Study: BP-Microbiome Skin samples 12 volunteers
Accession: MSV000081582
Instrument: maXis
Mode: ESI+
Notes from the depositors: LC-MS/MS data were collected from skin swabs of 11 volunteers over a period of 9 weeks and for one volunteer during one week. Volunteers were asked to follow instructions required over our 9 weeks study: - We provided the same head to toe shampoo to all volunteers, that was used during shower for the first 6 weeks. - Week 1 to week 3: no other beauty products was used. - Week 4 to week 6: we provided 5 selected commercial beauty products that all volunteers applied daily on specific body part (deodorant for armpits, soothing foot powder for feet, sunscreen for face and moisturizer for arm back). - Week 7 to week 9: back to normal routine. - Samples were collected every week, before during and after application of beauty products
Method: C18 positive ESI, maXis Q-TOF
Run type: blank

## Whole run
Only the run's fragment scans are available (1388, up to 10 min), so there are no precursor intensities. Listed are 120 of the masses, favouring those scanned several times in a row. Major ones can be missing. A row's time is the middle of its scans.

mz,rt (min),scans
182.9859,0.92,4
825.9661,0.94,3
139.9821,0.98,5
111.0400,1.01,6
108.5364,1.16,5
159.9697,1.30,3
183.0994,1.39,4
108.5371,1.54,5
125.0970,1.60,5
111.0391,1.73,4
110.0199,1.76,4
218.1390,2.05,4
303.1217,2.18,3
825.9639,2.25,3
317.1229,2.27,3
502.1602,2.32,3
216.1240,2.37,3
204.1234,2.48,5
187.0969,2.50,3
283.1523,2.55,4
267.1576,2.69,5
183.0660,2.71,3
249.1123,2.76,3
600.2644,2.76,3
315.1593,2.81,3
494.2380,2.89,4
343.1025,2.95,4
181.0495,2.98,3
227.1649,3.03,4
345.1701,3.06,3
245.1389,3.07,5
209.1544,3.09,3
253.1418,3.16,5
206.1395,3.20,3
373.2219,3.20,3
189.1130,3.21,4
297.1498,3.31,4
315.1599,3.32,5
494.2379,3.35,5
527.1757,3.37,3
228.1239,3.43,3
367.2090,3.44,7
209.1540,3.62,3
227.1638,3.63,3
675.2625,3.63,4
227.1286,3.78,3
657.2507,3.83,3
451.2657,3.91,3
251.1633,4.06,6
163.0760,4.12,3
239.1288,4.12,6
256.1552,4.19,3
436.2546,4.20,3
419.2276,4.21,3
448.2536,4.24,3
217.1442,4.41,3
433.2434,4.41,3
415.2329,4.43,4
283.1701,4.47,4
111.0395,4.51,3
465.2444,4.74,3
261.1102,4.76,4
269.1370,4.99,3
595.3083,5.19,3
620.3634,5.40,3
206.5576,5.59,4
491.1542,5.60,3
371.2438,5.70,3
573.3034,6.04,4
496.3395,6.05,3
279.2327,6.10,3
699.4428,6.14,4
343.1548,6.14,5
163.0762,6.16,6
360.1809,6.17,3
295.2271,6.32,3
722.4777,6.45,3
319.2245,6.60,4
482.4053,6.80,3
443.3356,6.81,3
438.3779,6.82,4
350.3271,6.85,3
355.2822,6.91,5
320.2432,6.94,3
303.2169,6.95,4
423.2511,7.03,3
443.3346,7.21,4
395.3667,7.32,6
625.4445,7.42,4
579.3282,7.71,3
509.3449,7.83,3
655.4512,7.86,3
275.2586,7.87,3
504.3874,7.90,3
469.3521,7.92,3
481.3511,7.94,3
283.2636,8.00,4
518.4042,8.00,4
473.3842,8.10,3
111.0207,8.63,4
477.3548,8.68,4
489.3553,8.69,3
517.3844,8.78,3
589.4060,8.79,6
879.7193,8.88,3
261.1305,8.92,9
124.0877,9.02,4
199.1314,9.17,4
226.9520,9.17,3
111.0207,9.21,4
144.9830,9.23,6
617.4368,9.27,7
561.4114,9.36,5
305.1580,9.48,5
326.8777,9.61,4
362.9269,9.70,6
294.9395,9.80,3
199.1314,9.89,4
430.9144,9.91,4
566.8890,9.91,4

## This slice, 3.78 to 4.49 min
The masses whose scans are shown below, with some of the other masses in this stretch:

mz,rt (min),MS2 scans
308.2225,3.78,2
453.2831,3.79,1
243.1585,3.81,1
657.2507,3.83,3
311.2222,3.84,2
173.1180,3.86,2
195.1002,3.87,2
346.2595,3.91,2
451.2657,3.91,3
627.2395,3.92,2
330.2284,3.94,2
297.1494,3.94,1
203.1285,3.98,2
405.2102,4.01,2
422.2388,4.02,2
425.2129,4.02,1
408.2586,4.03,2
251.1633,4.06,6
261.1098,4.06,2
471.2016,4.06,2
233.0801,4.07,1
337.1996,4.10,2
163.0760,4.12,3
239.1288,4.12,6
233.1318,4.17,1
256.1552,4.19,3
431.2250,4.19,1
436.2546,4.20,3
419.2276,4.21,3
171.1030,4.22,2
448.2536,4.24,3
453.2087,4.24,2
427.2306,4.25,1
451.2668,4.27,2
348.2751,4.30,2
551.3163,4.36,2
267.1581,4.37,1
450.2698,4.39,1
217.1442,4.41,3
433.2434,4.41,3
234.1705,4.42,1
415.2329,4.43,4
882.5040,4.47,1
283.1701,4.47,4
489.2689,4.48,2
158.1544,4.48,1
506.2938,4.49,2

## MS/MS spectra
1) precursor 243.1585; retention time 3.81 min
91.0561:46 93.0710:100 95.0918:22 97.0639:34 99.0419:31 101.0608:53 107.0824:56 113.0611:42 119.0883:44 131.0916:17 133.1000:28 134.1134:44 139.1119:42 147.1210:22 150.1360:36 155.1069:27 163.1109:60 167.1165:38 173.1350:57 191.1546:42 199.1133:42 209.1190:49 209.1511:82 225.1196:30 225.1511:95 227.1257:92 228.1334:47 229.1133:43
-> Ion formula probably C13H23O4+.

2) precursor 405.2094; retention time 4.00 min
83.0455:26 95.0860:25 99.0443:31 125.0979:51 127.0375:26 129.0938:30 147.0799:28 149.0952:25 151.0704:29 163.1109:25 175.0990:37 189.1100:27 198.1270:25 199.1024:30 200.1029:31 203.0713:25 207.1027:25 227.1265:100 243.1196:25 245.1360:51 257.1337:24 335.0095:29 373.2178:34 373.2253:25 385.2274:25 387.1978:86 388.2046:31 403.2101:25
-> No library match. No confident formula. Mass differences fit H2O to 387.1978. Fragments with one fitting formula: 95.0860 C7H11+.

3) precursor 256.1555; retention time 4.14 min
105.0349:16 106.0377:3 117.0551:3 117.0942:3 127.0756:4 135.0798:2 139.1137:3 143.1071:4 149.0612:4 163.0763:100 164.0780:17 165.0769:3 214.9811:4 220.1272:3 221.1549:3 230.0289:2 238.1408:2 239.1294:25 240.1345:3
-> C13H22NO4+; most likely C13H18O4 as [M+NH4]+. No structure assigned.
Peak formulas, by exact mass:
  163.0763 = C10H11O2+
  239.1294 = C13H19O4+ (NH3 lost)

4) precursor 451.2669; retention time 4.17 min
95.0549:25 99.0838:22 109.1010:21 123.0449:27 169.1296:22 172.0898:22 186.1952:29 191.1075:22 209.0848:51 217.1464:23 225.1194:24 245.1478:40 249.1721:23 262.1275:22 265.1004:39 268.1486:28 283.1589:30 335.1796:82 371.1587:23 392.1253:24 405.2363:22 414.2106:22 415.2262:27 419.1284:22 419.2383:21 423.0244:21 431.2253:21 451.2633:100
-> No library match. No confident formula. Mass differences fit CH4O to 419.2383. Fragments with one fitting formula: 123.0449 C7H7O2+, 109.1010 C8H13+.

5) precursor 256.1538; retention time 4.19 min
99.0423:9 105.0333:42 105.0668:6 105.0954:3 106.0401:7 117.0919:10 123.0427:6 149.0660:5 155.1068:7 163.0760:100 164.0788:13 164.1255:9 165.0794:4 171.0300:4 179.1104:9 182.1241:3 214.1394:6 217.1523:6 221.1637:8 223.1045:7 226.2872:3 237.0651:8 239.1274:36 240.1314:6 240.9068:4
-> C13H22NO4+; most likely C13H18O4 as [M+NH4]+. No structure assigned. Class: Benzene and substituted derivatives.
Peak formulas, by exact mass:
  105.0333 = C7H5O+
  117.0919 = C6H13O2+ (C7H9NO2 lost)
  123.0427 = C7H7O2+ (C6H15NO2 lost)
  155.1068 = C9H15O2+ (C4H7NO2 lost)
  163.0760 = C10H11O2+
  239.1274 = C13H19O4+ (NH3 lost)

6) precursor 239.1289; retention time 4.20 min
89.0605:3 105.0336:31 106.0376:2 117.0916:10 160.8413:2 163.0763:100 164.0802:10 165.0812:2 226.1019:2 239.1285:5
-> Comes out with scan 3, and together they fit one molecule, C13H18O4, as [M+NH4]+ there and [M+H]+ here. So this ion is probably C13H19O4+.
Peak formulas, by exact mass:
  105.0336 = C7H5O+ (C6H14O3 lost)
  117.0916 = C6H13O2+ (C7H6O2 lost)
  163.0763 = C10H11O2+ (C3H8O2 lost)
  239.1285 = C13H19O4+ precursor

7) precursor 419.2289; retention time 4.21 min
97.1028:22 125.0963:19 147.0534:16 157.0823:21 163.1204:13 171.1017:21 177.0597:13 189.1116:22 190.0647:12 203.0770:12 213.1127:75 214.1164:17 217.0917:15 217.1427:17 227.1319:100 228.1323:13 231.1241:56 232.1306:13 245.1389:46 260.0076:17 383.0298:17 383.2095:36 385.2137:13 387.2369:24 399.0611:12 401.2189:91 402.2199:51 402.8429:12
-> The ion is C20H35O9+. Some main peaks are unassigned, so the spectrum may be mixed.

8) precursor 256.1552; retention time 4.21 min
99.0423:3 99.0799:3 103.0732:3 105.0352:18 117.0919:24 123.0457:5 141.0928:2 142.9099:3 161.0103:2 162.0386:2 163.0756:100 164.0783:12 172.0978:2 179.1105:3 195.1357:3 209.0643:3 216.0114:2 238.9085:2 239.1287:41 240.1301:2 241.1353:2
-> C13H22NO4+; most likely C13H18O4 as [M+NH4]+. No structure assigned. Class: Benzene and substituted derivatives.
Structure candidates for C13H18O4 [M+NH4]+, most likely first:
  1-(2-hydroxypropoxy)propan-2-yl benzoate, CC(O)COCC(C)OC(=O)c1ccccc1: 0.28
  1-(1-hydroxypropan-2-yloxy)propan-2-yl benzoate, CC(CO)OCC(C)OC(=O)c1ccccc1: 0.09
  2-(2-hydroxypropoxy)propyl benzoate, CC(O)COC(C)COC(=O)c1ccccc1: 0.07
  2-(1-hydroxypropan-2-yloxy)propyl benzoate, CC(CO)OC(C)COC(=O)c1ccccc1: 0.03
  other: 0.53
Peak formulas, by exact mass:
  117.0919 = C6H13O2+ (C7H9NO2 lost)
  163.0756 = C10H11O2+
  239.1287 = C13H19O4+ (NH3 lost)

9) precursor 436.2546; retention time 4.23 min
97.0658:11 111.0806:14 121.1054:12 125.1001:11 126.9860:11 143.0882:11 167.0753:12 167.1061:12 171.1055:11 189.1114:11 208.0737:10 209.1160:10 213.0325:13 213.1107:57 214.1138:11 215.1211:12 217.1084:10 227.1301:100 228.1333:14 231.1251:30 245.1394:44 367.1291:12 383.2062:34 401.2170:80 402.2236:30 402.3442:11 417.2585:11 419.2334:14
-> The ion is C20H38NO9+.
Peak formulas, by exact mass:
  97.0658 = C6H9O+
  111.0806 = C7H11O+
  167.1061 = C10H15O2+
  189.1114 = C9H17O4+
  208.0737 = C14H10NO+
  209.1160 = C12H17O3+
  213.1107 = C11H17O4+
  217.1084 = C10H17O5+
  245.1394 = C12H21O5+ (C8H17NO4 lost)
  383.2062 = C20H31O7+ (2 H2O + NH3 lost)
  401.2170 = C20H33O8+ (H2O + NH3 lost)

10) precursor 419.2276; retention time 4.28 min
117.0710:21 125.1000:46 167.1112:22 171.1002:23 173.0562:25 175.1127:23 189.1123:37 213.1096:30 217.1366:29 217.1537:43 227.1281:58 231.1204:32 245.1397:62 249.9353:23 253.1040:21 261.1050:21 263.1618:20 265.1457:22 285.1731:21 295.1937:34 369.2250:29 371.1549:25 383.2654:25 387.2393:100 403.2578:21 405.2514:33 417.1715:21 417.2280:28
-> The ion is C20H35O9+. This scan alone may not settle the call. Some main peaks are unassigned, so the spectrum may be mixed.

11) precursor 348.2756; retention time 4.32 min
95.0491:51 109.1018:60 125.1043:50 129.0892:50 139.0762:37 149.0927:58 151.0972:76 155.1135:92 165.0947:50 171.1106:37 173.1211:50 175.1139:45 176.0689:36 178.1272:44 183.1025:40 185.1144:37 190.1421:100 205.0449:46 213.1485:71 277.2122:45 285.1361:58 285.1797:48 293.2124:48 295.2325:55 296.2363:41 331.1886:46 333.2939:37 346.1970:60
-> Ion formula probably C18H38NO5+. This scan alone may not settle the call. Some main peaks are unassigned, so the spectrum may be mixed.

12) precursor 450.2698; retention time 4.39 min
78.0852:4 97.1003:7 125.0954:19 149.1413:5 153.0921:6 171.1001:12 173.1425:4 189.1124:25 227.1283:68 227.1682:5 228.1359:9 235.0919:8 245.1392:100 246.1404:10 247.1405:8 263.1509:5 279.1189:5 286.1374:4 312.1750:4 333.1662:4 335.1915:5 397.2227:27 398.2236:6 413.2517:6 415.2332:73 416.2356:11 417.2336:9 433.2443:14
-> Ion formula probably C21H40NO9+.
Peak formulas, by exact mass:
  97.1003 = C7H13+
  125.0954 = C8H13O+
  153.0921 = C9H13O2+
  171.1001 = C9H15O3+
  189.1124 = C9H17O4+
  227.1283 = C12H19O4+
  245.1392 = C12H21O5+
  263.1509 = C12H23O6+ (C9H17NO3 lost)
  333.1662 = C19H25O5+
  397.2227 = C21H33O7+ (2 H2O + NH3 lost)
  415.2332 = C21H35O8+ (H2O + NH3 lost)
  433.2443 = C21H37O9+ (NH3 lost)

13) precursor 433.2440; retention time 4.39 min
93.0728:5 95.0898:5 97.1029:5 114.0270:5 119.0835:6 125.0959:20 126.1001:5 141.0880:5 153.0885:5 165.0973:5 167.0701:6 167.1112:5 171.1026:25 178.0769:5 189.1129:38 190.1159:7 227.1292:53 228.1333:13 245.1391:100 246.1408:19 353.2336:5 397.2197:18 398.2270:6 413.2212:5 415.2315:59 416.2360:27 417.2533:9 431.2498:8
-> Ion formula probably C21H37O9+.
Peak formulas, by exact mass:
  125.0959 = C8H13O+
  167.0701 = C9H11O3+
  171.1026 = C9H15O3+
  189.1129 = C9H17O4+
  227.1292 = C12H19O4+
  245.1391 = C12H21O5+ (C9H16O4 lost)
  353.2336 = C20H33O5+ (CH4O4 lost)
  397.2197 = C21H33O7+ (2 H2O lost)
  415.2315 = C21H35O8+ (H2O lost)

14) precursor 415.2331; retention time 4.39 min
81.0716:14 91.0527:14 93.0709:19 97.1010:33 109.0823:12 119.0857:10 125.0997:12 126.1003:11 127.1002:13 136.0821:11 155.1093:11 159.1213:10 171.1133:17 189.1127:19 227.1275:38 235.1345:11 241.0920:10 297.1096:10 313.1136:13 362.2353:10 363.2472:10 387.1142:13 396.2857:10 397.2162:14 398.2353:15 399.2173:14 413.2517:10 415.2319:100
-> The ion is C21H35O8+. Possibly formed in the source.

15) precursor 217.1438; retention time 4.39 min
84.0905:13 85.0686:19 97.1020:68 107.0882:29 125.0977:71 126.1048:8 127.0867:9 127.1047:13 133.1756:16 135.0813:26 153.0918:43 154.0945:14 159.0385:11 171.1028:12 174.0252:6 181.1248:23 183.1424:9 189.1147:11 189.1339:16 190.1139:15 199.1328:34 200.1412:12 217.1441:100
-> The ion is C11H21O4+. This scan alone may not settle the call.

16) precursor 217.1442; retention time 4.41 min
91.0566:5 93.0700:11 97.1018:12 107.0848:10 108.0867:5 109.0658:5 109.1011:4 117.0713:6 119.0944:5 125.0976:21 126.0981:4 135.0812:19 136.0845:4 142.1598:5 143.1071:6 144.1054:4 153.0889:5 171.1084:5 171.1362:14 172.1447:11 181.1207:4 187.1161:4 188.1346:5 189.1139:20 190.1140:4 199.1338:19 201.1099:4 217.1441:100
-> The ion is C11H21O4+.

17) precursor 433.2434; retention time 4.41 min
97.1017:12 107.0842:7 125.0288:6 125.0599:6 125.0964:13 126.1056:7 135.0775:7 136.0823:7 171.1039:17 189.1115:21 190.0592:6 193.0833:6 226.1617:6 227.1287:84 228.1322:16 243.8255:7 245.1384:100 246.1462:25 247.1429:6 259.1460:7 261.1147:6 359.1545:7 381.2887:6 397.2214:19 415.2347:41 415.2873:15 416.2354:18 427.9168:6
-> Ion formula probably C21H37O9+.
Peak formulas, by exact mass:
  97.1017 = C7H13+
  107.0842 = C8H11+
  125.0599 = C7H9O2+
  125.0964 = C8H13O+
  189.1115 = C9H17O4+
  227.1287 = C12H19O4+
  245.1384 = C12H21O5+ (C9H16O4 lost)
  397.2214 = C21H33O7+ (2 H2O lost)
  415.2347 = C21H35O8+ (H2O lost)

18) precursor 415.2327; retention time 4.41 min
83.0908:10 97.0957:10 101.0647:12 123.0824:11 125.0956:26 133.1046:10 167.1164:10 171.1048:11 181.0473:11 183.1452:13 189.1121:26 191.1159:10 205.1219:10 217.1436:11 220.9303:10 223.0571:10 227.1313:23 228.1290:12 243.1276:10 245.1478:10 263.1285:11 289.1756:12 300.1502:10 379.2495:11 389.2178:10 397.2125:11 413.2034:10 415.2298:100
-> The ion is C21H35O8+. Possibly formed in the source. Some main peaks are unassigned, so the spectrum may be mixed.

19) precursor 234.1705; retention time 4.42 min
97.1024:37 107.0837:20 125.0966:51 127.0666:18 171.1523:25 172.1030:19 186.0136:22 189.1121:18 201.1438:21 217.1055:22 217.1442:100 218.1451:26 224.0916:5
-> Ion formula probably C11H24NO4+.
Peak formulas, by exact mass:
  97.1024 = C7H13+ (C4H11NO4 lost)
  125.0966 = C8H13O+
  189.1121 = C9H17O4+ (C2H7N lost)
  217.1442 = C11H21O4+ (NH3 lost)

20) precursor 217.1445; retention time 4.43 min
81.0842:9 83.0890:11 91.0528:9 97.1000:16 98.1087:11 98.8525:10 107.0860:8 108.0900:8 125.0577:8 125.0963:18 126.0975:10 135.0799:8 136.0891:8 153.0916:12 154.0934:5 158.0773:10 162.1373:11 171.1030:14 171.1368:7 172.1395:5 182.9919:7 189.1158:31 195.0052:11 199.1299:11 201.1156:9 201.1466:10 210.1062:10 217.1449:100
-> Ion formula probably C11H21O4+.

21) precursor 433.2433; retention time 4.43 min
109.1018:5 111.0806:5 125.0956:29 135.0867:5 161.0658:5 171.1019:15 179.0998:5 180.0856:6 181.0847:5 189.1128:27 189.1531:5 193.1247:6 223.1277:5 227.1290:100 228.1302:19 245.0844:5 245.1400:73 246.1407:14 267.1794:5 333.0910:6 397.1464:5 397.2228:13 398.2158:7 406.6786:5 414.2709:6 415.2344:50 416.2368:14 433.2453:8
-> Ion formula probably C21H37O9+.
Peak formulas, by exact mass:
  109.1018 = C8H13+
  111.0806 = C7H11O+
  125.0956 = C8H13O+
  171.1019 = C9H15O3+
  181.0847 = C10H13O3+
  189.1128 = C9H17O4+
  227.1290 = C12H19O4+
  245.0844 = C7H17O9+ (C14H20 lost)
  245.1400 = C12H21O5+ (C9H16O4 lost)
  267.1794 = C12H27O6+ (C9H10O3 lost)
  397.2228 = C21H33O7+ (2 H2O lost)
  415.2344 = C21H35O8+ (H2O lost)
  433.2453 = C21H37O9+ precursor

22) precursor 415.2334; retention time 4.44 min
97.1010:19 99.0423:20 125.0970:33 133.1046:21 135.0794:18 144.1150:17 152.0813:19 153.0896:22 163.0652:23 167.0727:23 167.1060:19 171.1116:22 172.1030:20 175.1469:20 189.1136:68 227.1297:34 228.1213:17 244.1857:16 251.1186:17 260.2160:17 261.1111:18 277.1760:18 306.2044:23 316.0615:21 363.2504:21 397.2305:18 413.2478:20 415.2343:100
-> The ion is C21H35O8+. This ion alone may not settle the call.

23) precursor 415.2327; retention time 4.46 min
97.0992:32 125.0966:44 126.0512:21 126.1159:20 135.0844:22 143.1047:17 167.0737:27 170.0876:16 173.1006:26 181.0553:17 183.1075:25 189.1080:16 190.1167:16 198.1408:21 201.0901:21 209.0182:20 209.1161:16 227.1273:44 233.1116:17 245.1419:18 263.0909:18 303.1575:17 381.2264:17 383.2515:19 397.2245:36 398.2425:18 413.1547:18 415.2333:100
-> Ion formula probably C21H35O8+. Possibly formed in the source. Some main peaks are unassigned, so the spectrum may be mixed.

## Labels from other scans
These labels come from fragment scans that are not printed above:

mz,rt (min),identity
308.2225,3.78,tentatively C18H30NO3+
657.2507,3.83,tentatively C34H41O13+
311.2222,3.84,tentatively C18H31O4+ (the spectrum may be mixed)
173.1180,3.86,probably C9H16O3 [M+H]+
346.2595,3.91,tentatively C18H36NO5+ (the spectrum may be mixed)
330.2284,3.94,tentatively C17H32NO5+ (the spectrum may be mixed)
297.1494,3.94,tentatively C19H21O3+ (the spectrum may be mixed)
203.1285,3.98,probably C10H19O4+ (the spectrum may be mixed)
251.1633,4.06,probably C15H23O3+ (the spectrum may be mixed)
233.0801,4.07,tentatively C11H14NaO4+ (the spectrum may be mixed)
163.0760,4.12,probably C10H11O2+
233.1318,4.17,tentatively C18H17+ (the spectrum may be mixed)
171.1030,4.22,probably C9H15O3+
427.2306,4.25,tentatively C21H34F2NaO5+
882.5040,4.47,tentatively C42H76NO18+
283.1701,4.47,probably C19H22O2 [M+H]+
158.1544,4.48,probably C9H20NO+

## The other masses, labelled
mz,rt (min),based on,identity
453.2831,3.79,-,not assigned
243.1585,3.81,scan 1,tentatively C13H23O4+
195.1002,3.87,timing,probably [M+Na]+ of the molecule that gives 173.1180 (C9H16O3)
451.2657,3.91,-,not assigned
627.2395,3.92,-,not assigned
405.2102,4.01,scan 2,not assigned
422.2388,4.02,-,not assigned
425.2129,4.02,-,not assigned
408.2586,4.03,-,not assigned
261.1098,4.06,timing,probably [M+Na]+ of the molecule that gives 239.1288 (C13H18O4)
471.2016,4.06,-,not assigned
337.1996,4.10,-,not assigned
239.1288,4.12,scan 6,probably C13H18O4 [M+H]+
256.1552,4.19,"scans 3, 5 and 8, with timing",probably [M+NH4]+ of the molecule that gives 239.1288 (C13H18O4)
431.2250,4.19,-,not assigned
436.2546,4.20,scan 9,C20H38NO9+
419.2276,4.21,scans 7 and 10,probably C20H35O9+ (the spectrum may be mixed)
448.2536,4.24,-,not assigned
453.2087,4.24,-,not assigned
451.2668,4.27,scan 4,not assigned
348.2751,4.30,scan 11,tentatively C18H38NO5+ (the spectrum may be mixed)
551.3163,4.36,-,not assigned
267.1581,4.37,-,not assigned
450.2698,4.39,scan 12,tentatively C21H40NO9+
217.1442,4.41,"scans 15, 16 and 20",probably C11H21O4+
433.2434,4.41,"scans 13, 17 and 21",tentatively C21H37O9+
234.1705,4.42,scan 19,tentatively C11H24NO4+
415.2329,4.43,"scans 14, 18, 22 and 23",probably C21H35O8+
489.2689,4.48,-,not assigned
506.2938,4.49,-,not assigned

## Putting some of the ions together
- At 3.86 min, 2 masses probably come from one molecule, C9H16O3: 173.1180 [M+H]+ and 195.1002 [M+Na]+.
- At 4.12 min, 3 masses probably come from one molecule, C13H18O4: 239.1288 [M+H]+, 261.1098 [M+Na]+ and 256.1552 [M+NH4]+.